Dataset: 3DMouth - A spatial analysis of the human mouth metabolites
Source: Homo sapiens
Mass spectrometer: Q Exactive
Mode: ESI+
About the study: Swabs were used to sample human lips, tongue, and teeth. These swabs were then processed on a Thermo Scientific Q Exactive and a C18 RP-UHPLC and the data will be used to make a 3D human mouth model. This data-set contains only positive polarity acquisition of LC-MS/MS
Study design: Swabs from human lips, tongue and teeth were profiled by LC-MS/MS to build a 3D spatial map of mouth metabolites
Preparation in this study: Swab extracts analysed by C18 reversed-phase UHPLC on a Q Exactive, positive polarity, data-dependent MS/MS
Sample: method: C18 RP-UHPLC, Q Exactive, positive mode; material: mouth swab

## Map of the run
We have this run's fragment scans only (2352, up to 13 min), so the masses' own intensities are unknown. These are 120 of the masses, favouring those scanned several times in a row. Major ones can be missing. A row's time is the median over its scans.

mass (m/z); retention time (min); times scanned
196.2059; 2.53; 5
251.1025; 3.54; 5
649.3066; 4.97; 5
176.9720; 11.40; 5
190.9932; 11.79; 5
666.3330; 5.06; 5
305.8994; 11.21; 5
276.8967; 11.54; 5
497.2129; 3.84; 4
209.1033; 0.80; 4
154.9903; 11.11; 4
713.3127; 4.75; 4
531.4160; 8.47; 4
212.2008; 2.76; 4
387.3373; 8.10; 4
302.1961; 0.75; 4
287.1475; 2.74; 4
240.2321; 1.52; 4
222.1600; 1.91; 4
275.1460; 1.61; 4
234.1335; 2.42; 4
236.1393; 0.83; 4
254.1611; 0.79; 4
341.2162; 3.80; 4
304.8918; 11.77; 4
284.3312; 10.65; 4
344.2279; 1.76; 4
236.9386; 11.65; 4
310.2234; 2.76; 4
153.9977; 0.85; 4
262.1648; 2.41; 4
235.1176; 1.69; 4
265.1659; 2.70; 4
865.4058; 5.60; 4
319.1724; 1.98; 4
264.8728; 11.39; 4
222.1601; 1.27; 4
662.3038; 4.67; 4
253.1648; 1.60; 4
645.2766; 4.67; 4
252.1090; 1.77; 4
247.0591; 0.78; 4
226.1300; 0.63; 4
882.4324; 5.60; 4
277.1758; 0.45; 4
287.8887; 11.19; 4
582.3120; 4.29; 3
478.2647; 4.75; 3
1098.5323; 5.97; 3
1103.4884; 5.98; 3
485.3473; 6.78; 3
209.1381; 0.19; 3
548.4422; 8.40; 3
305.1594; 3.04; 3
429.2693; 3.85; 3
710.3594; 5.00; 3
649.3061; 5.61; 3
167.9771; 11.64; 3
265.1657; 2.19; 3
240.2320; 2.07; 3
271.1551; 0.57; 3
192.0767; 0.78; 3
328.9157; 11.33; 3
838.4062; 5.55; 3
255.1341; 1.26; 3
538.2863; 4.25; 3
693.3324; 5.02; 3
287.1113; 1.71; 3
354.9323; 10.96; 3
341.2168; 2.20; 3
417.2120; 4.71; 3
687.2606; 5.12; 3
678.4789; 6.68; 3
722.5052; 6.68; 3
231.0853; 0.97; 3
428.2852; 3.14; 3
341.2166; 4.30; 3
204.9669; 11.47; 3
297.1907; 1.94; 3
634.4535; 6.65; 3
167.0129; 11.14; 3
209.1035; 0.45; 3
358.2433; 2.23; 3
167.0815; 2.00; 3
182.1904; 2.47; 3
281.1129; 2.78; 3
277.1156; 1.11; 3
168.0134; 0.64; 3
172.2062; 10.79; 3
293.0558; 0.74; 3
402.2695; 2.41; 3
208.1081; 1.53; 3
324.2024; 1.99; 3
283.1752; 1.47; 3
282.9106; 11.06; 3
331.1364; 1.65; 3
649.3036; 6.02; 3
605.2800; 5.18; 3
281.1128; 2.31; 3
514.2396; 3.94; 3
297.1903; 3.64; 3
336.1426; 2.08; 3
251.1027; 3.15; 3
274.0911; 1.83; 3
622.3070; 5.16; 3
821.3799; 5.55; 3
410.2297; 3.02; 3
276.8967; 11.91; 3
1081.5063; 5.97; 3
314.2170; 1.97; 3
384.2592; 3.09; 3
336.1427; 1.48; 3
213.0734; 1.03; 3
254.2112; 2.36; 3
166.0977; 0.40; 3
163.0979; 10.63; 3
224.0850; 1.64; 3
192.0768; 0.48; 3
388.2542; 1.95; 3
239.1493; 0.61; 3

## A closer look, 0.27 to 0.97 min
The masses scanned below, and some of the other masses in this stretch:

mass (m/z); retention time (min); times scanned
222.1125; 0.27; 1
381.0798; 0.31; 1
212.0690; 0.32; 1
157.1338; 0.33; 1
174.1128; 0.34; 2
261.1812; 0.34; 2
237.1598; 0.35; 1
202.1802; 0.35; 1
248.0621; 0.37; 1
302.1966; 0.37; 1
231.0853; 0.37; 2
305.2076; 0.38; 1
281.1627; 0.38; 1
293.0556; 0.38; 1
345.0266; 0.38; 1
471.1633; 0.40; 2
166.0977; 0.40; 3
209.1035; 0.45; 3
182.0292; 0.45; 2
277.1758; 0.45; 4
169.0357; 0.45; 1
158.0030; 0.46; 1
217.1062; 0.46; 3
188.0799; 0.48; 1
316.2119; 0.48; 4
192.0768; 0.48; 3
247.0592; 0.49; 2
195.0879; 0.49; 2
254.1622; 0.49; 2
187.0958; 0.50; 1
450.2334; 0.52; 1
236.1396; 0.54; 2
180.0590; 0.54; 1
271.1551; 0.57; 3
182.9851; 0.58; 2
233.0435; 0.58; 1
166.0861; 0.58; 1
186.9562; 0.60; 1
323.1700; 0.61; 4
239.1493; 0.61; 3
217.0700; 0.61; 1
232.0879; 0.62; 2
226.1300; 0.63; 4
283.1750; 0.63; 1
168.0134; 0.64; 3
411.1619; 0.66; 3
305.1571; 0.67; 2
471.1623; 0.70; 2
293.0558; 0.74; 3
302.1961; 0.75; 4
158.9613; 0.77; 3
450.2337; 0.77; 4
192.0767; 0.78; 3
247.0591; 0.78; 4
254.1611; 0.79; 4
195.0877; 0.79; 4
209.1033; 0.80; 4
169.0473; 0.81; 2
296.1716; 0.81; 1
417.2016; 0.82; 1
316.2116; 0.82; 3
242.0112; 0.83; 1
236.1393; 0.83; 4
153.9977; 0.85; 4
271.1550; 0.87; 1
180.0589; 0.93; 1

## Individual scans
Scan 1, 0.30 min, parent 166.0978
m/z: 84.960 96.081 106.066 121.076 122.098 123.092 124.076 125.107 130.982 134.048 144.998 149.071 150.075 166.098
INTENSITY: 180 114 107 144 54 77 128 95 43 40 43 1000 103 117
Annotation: C8H12N3O+; most likely C8H11N3O as [M+H]+. No structure assigned. Confidence 0.96.
Structure candidates for C8H11N3O [M+H]+, most likely first:
  (3-amino-4-methylphenyl)urea, Cc1ccc(NC(N)=O)cc1N (17%)
  (5-amino-2-methylphenyl)urea, Cc1ccc(N)cc1NC(N)=O (3%)
  none of these (80%)
Assigned peaks:
  166.098 = C8H12N3O+ precursor
  149.071 = C8H9N2O+
  124.076 = C7H10NO+
  123.092 = C7H11N2+
  121.076 = C7H9N2+
  106.066 = C7H8N+
  96.081 = C6H10N+

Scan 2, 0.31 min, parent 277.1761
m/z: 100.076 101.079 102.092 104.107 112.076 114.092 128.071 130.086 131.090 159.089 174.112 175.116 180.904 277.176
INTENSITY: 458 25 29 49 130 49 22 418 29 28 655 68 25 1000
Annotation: C12H25N2O5+; most likely C12H24N2O5 as [M+H]+. No structure assigned. Confidence 0.92. Likely class: Oxazinanes.
Structure candidates for C12H24N2O5 [M+H]+, most likely first:
  [O-][N+]1(CCOCC[N+]2([O-])CCOCC2)CCOCC1 (in silico) (15%)
  4-[2-(2-morpholin-4-yloxyethoxy)ethoxy]morpholine, C(CON1CCOCC1)OCCON1CCOCC1 (4%)
  none of these (81%)
Assigned peaks:
  277.176 = C12H25N2O5+ precursor
  174.112 = C8H16NO3+
  130.086 = C6H12NO2+
  114.092 = C6H12NO+
  112.076 = C6H10NO+
  104.107 = C5H14NO+
  102.092 = C5H12NO+
  100.076 = C5H10NO+

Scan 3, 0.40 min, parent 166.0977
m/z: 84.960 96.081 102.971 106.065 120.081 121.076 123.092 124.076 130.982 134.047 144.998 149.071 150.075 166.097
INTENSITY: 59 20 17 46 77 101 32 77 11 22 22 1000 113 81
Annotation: C8H12N3O+; most likely C8H11N3O as [M+H]+. No structure assigned. Confidence 0.83.
Structure candidates for C8H11N3O [M+H]+, most likely first:
  (3-amino-4-methylphenyl)urea, Cc1ccc(NC(N)=O)cc1N (25%)
  (5-amino-2-methylphenyl)urea, Cc1ccc(N)cc1NC(N)=O (11%)
  (3-amino-2-methylphenyl)urea, Cc1c(N)cccc1NC(N)=O (3%)
  none of these (61%)
Assigned peaks:
  166.097 = C8H12N3O+ precursor
  149.071 = C8H9N2O+
  124.076 = C7H10NO+
  121.076 = C7H9N2+
  106.065 = C7H8N+

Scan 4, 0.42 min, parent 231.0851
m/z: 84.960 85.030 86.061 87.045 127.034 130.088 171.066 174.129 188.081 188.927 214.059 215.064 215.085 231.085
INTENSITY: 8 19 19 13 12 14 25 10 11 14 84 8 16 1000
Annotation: The ion is C9H12N4NaO2+. Another ion of the same compound would help confirm this. Confidence 0.98.
Assigned peaks:
  231.085 = C9H12N4NaO2+ precursor
  214.059 = C9H9N3NaO2+
  188.081 = C8H11N3NaO+
  171.066 = C7H8N4Na+
  87.045 = C4H7O2+
  86.061 = C4H8NO+
  85.030 = C4H5O2+

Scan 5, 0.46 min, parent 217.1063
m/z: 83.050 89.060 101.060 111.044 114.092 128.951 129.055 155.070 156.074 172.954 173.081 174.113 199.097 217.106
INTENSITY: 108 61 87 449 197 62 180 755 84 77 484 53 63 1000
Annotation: The ion is C10H17O5+. Confidence 0.99.
Assigned peaks:
  217.106 = C10H17O5+ precursor
  199.097 = C10H15O4+
  129.055 = C6H9O3+
  111.044 = C6H7O2+
  101.060 = C5H9O2+
  89.060 = C4H9O2+
  83.050 = C5H7O+

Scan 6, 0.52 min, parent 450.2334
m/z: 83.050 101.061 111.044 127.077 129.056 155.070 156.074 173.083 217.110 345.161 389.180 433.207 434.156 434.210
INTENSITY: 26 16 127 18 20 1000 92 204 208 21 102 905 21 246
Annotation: The ion is C20H36NO10+. Confidence 0.99. Likely class: Carboxylic acids and derivatives.
Assigned peaks:
  433.207 = C20H33O10+
  389.180 = C18H29O9+
  111.044 = C6H7O2+

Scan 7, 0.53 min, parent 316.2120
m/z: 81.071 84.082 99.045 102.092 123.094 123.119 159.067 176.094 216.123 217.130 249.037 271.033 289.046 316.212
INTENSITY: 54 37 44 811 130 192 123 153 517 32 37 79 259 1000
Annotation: C16H30NO5+; most likely C16H29NO5 as [M+H]+. No structure assigned. Confidence 0.97.
Structure candidates for C16H29NO5 [M+H]+, most likely first:
  COC(=O)CCC(=O)OCCN1C(C)(C)CC(O)CC1(C)C (37%)
  C=C(CC(=O)OC)OOCCN1C(C)(C)CC(O)CC1(C)C (4%)
  CC1(C)CC(O)CC(C)(C)N1CCOC(=O)CCCC(=O)O (in silico) (3%)
  none of these (56%)
Assigned peaks:
  316.212 = C16H30NO5+ precursor
  216.123 = C10H18NO4+
  159.067 = C7H11O4+
  123.119 = C9H15+
  102.092 = C5H12NO+
  99.045 = C5H7O2+
  84.082 = C5H10N+
  81.071 = C6H9+

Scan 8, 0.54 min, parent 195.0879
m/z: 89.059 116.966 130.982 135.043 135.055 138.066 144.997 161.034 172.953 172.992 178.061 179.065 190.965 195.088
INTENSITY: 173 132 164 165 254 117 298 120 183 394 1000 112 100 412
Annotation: The ion is C8H11N4O2+. Confidence 0.91.
Assigned peaks:
  195.088 = C8H11N4O2+ precursor
  178.061 = C8H8N3O2+
  138.066 = C6H8N3O+
  135.055 = C7H7N2O+

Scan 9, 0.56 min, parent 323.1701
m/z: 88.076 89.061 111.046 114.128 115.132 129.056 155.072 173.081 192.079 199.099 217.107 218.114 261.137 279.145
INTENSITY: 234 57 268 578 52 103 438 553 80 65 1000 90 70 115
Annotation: The ion is C14H27O8+. Confidence 0.99. Likely class: Fatty Acyls.
Assigned peaks:
  279.145 = C12H23O7+
  217.107 = C10H17O5+
  129.056 = C6H9O3+
  111.046 = C6H7O2+
  89.061 = C4H9O2+

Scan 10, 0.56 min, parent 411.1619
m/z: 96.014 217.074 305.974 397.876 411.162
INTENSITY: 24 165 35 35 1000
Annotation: The ion is C18H28NaO9+. Confidence 0.95. Likely class: Carboxylic acids and derivatives. Another ion of the same compound would help confirm this.
Assigned peaks:
  411.162 = C18H28NaO9+ precursor
  217.074 = C9H13O6+

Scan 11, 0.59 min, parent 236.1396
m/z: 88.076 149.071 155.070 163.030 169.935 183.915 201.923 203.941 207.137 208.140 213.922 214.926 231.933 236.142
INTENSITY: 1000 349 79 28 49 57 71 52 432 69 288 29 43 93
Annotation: C12H18N3O2+; most likely C12H17N3O2 as [M+H]+. No structure assigned. This scan alone may not settle the call. Confidence 0.90.
Structure candidates for C12H17N3O2 [M+H]+, most likely first:
  N-(3-amino-4-methylphenyl)morpholine-4-carboxamide, Cc1ccc(NC(=O)N2CCOCC2)cc1N (21%)
  N-(5-amino-2-methylphenyl)morpholine-4-carboxamide, Cc1ccc(N)cc1NC(=O)N1CCOCC1 (4%)
  none of these (75%)
Assigned peaks:
  236.142 = C12H18N3O2+ precursor
  149.071 = C8H9N2O+
  88.076 = C4H10NO+

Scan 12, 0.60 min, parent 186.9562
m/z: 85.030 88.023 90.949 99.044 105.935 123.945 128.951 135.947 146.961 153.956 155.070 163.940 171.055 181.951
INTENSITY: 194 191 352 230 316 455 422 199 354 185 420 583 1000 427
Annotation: Reads as inorganic or metal-containing ion. Confidence 0.80.

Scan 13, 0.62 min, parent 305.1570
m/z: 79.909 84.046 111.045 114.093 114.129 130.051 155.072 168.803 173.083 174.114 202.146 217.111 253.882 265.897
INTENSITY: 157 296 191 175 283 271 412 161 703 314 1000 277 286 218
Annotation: Best ion formula, uncertain: C14H25O7+. Another ion of the same compound would help confirm this.

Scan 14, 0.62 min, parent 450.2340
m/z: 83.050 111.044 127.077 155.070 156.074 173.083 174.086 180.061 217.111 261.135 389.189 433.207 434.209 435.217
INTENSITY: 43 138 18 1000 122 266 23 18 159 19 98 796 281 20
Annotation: The ion is C20H36NO10+. Confidence 0.99. Likely class: Carboxylic acids and derivatives.
Assigned peaks:
  433.207 = C20H33O10+
  111.044 = C6H7O2+
  83.050 = C5H7O+

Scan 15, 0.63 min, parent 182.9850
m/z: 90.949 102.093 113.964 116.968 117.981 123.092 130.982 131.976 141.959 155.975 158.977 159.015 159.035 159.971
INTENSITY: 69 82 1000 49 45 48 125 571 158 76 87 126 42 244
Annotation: Reads as inorganic or metal-containing ion. Confidence 0.80.

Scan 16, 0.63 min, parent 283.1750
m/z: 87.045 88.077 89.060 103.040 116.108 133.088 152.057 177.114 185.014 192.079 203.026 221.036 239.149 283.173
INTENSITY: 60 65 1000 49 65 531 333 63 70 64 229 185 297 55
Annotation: Likely Hexaethylene glycol, OCCOCCOCCOCCOCCOCCO (C12H26O7, [M+H]+). Confidence 0.76. Likely class: Organooxygen compounds.
Structure candidates for C12H26O7 [M+H]+, most likely first:
  Hexaethylene glycol, OCCOCCOCCOCCOCCOCCO (76%)
  none of these (24%)
Assigned peaks:
  283.173 = C12H27O7+ precursor
  239.149 = C10H23O6+
  177.114 = C8H17O4+ from *CCOCCOCCOCCO
  103.040 = C4H7O3+
  89.060 = C4H9O2+ from *CCOCCO
  87.045 = C4H7O2+

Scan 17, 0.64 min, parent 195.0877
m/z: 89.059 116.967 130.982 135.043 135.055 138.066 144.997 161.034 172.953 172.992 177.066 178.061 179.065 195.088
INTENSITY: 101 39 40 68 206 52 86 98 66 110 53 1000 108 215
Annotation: The ion is C8H11N4O2+. Confidence 1.00.
Structure candidates for C8H10N4O2 [M+H]+, most likely first:
  [3-(carbamoylamino)phenyl]urea, NC(=O)Nc1cccc(NC(N)=O)c1 (38%)
  3-(2-carbamoylhydrazinyl)benzamide, NC(=O)NNc1cccc(C(N)=O)c1 (4%)
  none of these (58%)
Assigned peaks:
  195.088 = C8H11N4O2+ precursor
  178.061 = C8H8N3O2+
  138.066 = C6H8N3O+
  135.055 = C7H7N2O+

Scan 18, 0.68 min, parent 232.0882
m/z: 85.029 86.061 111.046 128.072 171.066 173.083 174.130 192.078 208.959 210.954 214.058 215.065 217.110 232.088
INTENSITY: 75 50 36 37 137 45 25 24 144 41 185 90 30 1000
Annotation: Best ion formula, uncertain: C9H12N4NaO2+. What was isolated is the M+1 isotope of that ion. Confidence 0.75.

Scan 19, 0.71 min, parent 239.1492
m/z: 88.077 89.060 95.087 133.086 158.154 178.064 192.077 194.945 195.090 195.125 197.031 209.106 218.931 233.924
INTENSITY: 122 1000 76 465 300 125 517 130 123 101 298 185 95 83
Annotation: C10H23O6+; most likely C10H22O6 as [M+H]+. No structure assigned.

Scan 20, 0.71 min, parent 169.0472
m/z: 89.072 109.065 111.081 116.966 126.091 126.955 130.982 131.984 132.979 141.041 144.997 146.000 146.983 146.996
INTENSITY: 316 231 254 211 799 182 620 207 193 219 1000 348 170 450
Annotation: Best ion formula, uncertain: C6H10NaO4+. This scan alone may not settle the call. Some main peaks are unassigned, so the spectrum may be mixed.

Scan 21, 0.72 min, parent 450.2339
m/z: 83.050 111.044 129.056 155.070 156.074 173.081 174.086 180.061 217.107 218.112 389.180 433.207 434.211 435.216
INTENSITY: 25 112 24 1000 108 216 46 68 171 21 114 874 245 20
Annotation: Likely 1,4,7,14,17,20-hexaoxacyclohexacosane-8,13,21,26-tetrone, O=C1CCCCC(=O)OCCOCCOC(=O)CCCCC(=O)OCCOCCO1 (C20H32O10, [M+NH4]+). Confidence 0.74. Likely class: Carboxylic acids and derivatives.
Structure candidates for C20H32O10 [M+NH4]+, most likely first:
  1,4,7,14,17,20-hexaoxacyclohexacosane-8,13,21,26-tetrone, O=C1CCCCC(=O)OCCOCCOC(=O)CCCCC(=O)OCCOCCO1 (74%)
  none of these (26%)
Assigned peaks:
  433.207 = C20H33O10+
  389.180 = C18H29O9+
  217.107 = C10H17O5+
  111.044 = C6H7O2+

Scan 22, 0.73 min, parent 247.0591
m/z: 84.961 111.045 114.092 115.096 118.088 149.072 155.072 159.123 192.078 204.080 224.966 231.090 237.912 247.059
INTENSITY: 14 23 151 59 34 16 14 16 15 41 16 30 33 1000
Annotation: Best ion formula, uncertain: C9H12KN4O2+. Another ion of the same compound would help confirm this.

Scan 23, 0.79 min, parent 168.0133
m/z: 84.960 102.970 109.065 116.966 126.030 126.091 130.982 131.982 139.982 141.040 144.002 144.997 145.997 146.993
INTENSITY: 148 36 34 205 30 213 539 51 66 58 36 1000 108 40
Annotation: Reads as inorganic or metal-containing ion. This scan alone may not settle the call. Confidence 0.78.

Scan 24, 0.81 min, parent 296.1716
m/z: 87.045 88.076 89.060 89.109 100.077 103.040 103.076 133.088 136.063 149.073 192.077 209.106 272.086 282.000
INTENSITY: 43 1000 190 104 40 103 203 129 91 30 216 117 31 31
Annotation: By mass alone: 89.109 C4H13N2+, 89.060 C4H9O2+, 88.076 C4H10NO+. Formula candidates: C12H26NO7+, score 0.38; C13H22N5O3+, score 0.23. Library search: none.

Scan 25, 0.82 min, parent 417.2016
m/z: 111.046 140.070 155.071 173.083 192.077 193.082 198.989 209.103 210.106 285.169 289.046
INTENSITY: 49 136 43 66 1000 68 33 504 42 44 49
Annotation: Best ion formula, uncertain: C18H25N8O4+. Another ion of the same compound would help confirm this. Confidence 0.68.
Assigned peaks:
  289.046 = C9H5N8O4+
  209.103 = C9H13N4O2+
  192.077 = C9H10N3O2+
  111.046 = C6H7O2+

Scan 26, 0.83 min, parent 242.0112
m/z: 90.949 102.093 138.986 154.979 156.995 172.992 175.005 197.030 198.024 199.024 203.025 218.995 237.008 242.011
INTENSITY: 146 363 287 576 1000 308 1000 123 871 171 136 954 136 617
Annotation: Likely iron adduct ion: FeC8H12NO4+. Confidence 0.91.

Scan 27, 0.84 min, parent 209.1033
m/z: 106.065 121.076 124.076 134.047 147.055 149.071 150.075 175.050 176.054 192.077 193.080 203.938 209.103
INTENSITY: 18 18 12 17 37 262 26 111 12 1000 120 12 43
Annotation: The ion is C9H13N4O2+. Confidence 1.00.
Structure candidates, most likely first:
  [3-(carbamoylamino)-4-methylphenyl]urea, Cc1ccc(NC(N)=O)cc1NC(N)=O as [M+H]+ (19%)
  [3-(carbamoylamino)-2-methylphenyl]urea, Cc1c(NC(N)=O)cccc1NC(N)=O as [M+H]+ (6%)
  (3-isocyanato-4-methylphenyl)urea, Cc1ccc(NC(N)=O)cc1N=C=O as [M+NH4]+ (5%)
  none of these (70%)
Assigned peaks:
  209.103 = C9H13N4O2+ precursor
  192.077 = C9H10N3O2+
  149.071 = C8H9N2O+

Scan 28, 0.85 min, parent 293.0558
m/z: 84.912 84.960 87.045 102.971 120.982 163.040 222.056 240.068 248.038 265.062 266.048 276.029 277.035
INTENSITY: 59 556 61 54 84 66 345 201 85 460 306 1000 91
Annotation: Likely iron adduct ion: FeC10H18N2O3Na+. Confidence 0.80.

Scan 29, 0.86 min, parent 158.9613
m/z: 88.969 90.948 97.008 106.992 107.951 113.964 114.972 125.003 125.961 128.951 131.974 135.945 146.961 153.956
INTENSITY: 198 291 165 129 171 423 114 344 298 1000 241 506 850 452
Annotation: Reads as salt cluster ion. Confidence 0.80.

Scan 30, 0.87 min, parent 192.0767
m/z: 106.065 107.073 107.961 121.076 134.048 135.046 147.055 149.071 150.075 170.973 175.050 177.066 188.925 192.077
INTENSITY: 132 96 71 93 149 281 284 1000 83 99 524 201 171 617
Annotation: The ion is C9H10N3O2+. Confidence 1.00.
Assigned peaks:
  192.077 = C9H10N3O2+ precursor
  175.050 = C9H7N2O2+
  149.071 = C8H9N2O+
  147.055 = C8H7N2O+
  135.046 = C8H7O2+
  121.076 = C7H9N2+
  106.065 = C7H8N+

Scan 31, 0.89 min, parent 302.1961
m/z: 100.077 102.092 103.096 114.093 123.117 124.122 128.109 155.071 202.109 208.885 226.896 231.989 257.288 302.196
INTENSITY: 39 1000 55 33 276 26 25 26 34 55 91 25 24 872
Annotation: Tentatively CC1(C)CC(OC(=O)CCC(=O)O)CC(C)(C)N1CCO (C15H27NO5, [M+H]+). Confidence 0.63.
Structure candidates for C15H27NO5 [M+H]+, most likely first:
  CC1(C)CC(OC(=O)CCC(=O)O)CC(C)(C)N1CCO (63%)
  CC1(C)CC(O)CC(C)(C)N1CCOC(=O)CCC(=O)O (5%)
  CCON1C(C)(C)CC(OC(=O)CCC(=O)O)CC1(C)C (4%)
  CC(O)N1C(C)(C)CC(OC(=O)CCC(=O)O)CC1(C)C (3%)
  none of these (25%)
Assigned peaks:
  302.196 = C15H28NO5+ precursor
  123.117 = C9H15+
  102.092 = C5H12NO+

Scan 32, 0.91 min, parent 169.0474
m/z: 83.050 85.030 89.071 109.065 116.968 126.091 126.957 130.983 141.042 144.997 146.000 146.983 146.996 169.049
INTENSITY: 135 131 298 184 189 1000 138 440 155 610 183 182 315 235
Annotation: By mass alone: 89.071 C3H9N2O+, 85.030 C4H5O2+. Formula: undetermined. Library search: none.

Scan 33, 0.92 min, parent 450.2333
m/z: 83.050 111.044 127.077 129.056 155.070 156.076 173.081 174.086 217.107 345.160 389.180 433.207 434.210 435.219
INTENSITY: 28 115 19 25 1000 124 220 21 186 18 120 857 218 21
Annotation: Likely 1,4,7,14,17,20-hexaoxacyclohexacosane-8,13,21,26-tetrone, O=C1CCCCC(=O)OCCOCCOC(=O)CCCCC(=O)OCCOCCO1 (C20H32O10, [M+NH4]+). Confidence 0.74. Likely class: Carboxylic acids and derivatives.
Structure candidates for C20H32O10 [M+NH4]+, most likely first:
  1,4,7,14,17,20-hexaoxacyclohexacosane-8,13,21,26-tetrone, O=C1CCCCC(=O)OCCOCCOC(=O)CCCCC(=O)OCCOCCO1 (74%)
  none of these (26%)
Assigned peaks:
  433.207 = C20H33O10+
  389.180 = C18H29O9+
  217.107 = C10H17O5+
  111.044 = C6H7O2+

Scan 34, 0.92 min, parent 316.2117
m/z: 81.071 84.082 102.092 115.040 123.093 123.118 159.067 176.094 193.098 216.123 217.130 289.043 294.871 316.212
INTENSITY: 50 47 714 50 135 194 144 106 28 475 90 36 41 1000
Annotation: Tentatively COC(=O)CCC(=O)OCCN1C(C)(C)CC(O)CC1(C)C (C16H29NO5, [M+H]+). Confidence 0.61. Likely class: Fatty Acyls.
Structure candidates for C16H29NO5 [M+H]+, most likely first:
  COC(=O)CCC(=O)OCCN1C(C)(C)CC(O)CC1(C)C (61%)
  C=C(CC(=O)OC)OOCCN1C(C)(C)CC(O)CC1(C)C (7%)
  COC(=O)CCC(=O)OCCN1C(C)(C)CCC(O)C1(C)C (5%)
  none of these (27%)
Assigned peaks:
  316.212 = C16H30NO5+ precursor
  216.123 = C10H18NO4+
  176.094 = C7H14NO4+
  159.067 = C7H11O4+
  123.118 = C9H15+
  115.040 = C5H7O3+
  102.092 = C5H12NO+
  84.082 = C5H10N+
  81.071 = C6H9+

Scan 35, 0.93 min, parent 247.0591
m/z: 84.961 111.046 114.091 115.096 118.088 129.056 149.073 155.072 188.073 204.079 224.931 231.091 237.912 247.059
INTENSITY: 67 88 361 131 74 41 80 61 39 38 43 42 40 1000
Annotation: The ion is C9H12KN4O2+. Another ion of the same compound would help confirm this.

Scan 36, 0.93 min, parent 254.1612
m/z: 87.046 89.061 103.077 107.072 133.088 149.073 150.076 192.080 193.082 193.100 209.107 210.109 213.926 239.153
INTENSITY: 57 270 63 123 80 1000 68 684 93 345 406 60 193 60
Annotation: By mass alone: 89.061 C4H9O2+. Formula: undetermined. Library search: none.

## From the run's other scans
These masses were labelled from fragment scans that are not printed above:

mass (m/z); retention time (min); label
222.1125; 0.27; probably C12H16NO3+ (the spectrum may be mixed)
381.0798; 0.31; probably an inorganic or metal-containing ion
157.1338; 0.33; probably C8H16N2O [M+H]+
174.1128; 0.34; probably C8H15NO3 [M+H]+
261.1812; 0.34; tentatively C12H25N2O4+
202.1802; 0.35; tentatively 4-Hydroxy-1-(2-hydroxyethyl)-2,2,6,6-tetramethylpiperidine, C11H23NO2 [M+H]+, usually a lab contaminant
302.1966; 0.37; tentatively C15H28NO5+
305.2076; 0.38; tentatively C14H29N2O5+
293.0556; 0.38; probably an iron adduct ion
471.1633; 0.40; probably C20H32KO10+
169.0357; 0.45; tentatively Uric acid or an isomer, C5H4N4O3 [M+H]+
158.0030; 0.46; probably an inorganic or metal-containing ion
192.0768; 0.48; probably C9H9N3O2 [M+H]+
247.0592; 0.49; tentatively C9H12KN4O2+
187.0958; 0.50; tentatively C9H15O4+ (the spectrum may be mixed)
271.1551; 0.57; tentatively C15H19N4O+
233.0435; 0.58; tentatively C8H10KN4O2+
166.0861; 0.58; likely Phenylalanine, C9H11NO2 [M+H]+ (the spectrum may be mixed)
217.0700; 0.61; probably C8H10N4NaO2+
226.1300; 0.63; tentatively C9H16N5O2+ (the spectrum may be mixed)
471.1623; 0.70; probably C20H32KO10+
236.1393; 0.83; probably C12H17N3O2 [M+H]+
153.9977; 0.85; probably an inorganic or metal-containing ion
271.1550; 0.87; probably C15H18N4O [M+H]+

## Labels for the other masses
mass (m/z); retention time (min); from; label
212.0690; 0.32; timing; probably [M+K]+ of the molecule that gives 174.1128 (C8H15NO3)
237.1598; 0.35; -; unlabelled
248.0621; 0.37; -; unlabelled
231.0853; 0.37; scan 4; probably C9H12N4NaO2+
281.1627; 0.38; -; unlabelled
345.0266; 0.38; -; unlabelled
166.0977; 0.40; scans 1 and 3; probably C8H11N3O [M+H]+
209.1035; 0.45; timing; probably [M+NH4]+ of the molecule that gives 192.0768 (C9H9N3O2)
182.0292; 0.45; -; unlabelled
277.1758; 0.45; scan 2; probably C12H24N2O5 [M+H]+
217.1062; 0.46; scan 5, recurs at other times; C10H17O5+ (perhaps background, or a peak's tail)
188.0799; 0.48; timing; probably [M+Na]+ of the molecule that gives 166.0977 (C8H11N3O)
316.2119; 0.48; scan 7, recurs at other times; probably C16H29NO5 [M+H]+ (perhaps background, or a peak's tail)
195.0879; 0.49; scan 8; C8H11N4O2+
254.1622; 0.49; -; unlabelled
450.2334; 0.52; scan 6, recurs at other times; C20H36NO10+ (perhaps background, or a peak's tail)
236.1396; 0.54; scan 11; probably C12H17N3O2 [M+H]+
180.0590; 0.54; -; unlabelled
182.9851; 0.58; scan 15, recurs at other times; probably an inorganic or metal-containing ion (perhaps background, or a peak's tail)
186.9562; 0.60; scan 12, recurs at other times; probably an inorganic or metal-containing ion (perhaps background, or a peak's tail)
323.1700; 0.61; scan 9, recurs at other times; C14H27O8+ (perhaps background, or a peak's tail)
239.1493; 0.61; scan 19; probably C10H22O6 [M+H]+
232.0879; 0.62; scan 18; perhaps an isotope peak of C9H12N4NaO2+
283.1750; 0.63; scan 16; likely Hexaethylene glycol, C12H26O7 [M+H]+, usually a lab contaminant
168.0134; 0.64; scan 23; probably an inorganic or metal-containing ion
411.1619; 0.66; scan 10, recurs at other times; probably C18H28NaO9+ (perhaps background, or a peak's tail)
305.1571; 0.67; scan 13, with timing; tentatively C14H25O7+, though it may just be [M+Na]+ of the molecule that gives 283.1750 (likely Hexaethylene glycol), usually a lab contaminant
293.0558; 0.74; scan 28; probably an iron adduct ion
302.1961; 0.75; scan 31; tentatively CC1(C)CC(OC(=O)CCC(=O)O)CC(C)(C)N1CCO, C15H27NO5 [M+H]+, usually a lab contaminant
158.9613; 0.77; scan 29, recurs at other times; probably a salt cluster ion (perhaps background, or a peak's tail)
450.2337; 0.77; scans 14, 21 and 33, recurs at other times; likely 1,4,7,14,17,20-hexaoxacyclohexacosane-8,13,21,26-tetrone, C20H32O10 [M+NH4]+, usually a lab contaminant (perhaps background, or a peak's tail)
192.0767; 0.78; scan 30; C9H10N3O2+
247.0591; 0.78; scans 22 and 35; tentatively C9H12KN4O2+
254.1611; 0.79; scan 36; unlabelled
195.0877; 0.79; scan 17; C8H11N4O2+
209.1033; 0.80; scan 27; C9H13N4O2+
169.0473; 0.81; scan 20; tentatively C6H10NaO4+ (the spectrum may be mixed)
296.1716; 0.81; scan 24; unlabelled
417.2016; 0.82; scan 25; tentatively C18H25N8O4+
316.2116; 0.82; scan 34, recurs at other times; tentatively COC(=O)CCC(=O)OCCN1C(C)(C)CC(O)CC1(C)C, C16H29NO5 [M+H]+, usually a lab contaminant (perhaps background, or a peak's tail)
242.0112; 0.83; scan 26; probably an iron adduct ion
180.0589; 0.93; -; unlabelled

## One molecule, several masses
- At 0.34 min, 2 masses probably come from one molecule, C8H15NO3: 174.1128 [M+H]+ and 212.0690 [M+K]+.
- At 0.40 min, 2 masses probably come from one molecule, C8H11N3O: 166.0977 [M+H]+ and 188.0799 [M+Na]+.
- At 0.48 min, 2 masses probably come from one molecule, C9H9N3O2: 192.0768 [M+H]+ and 209.1035 [M+NH4]+.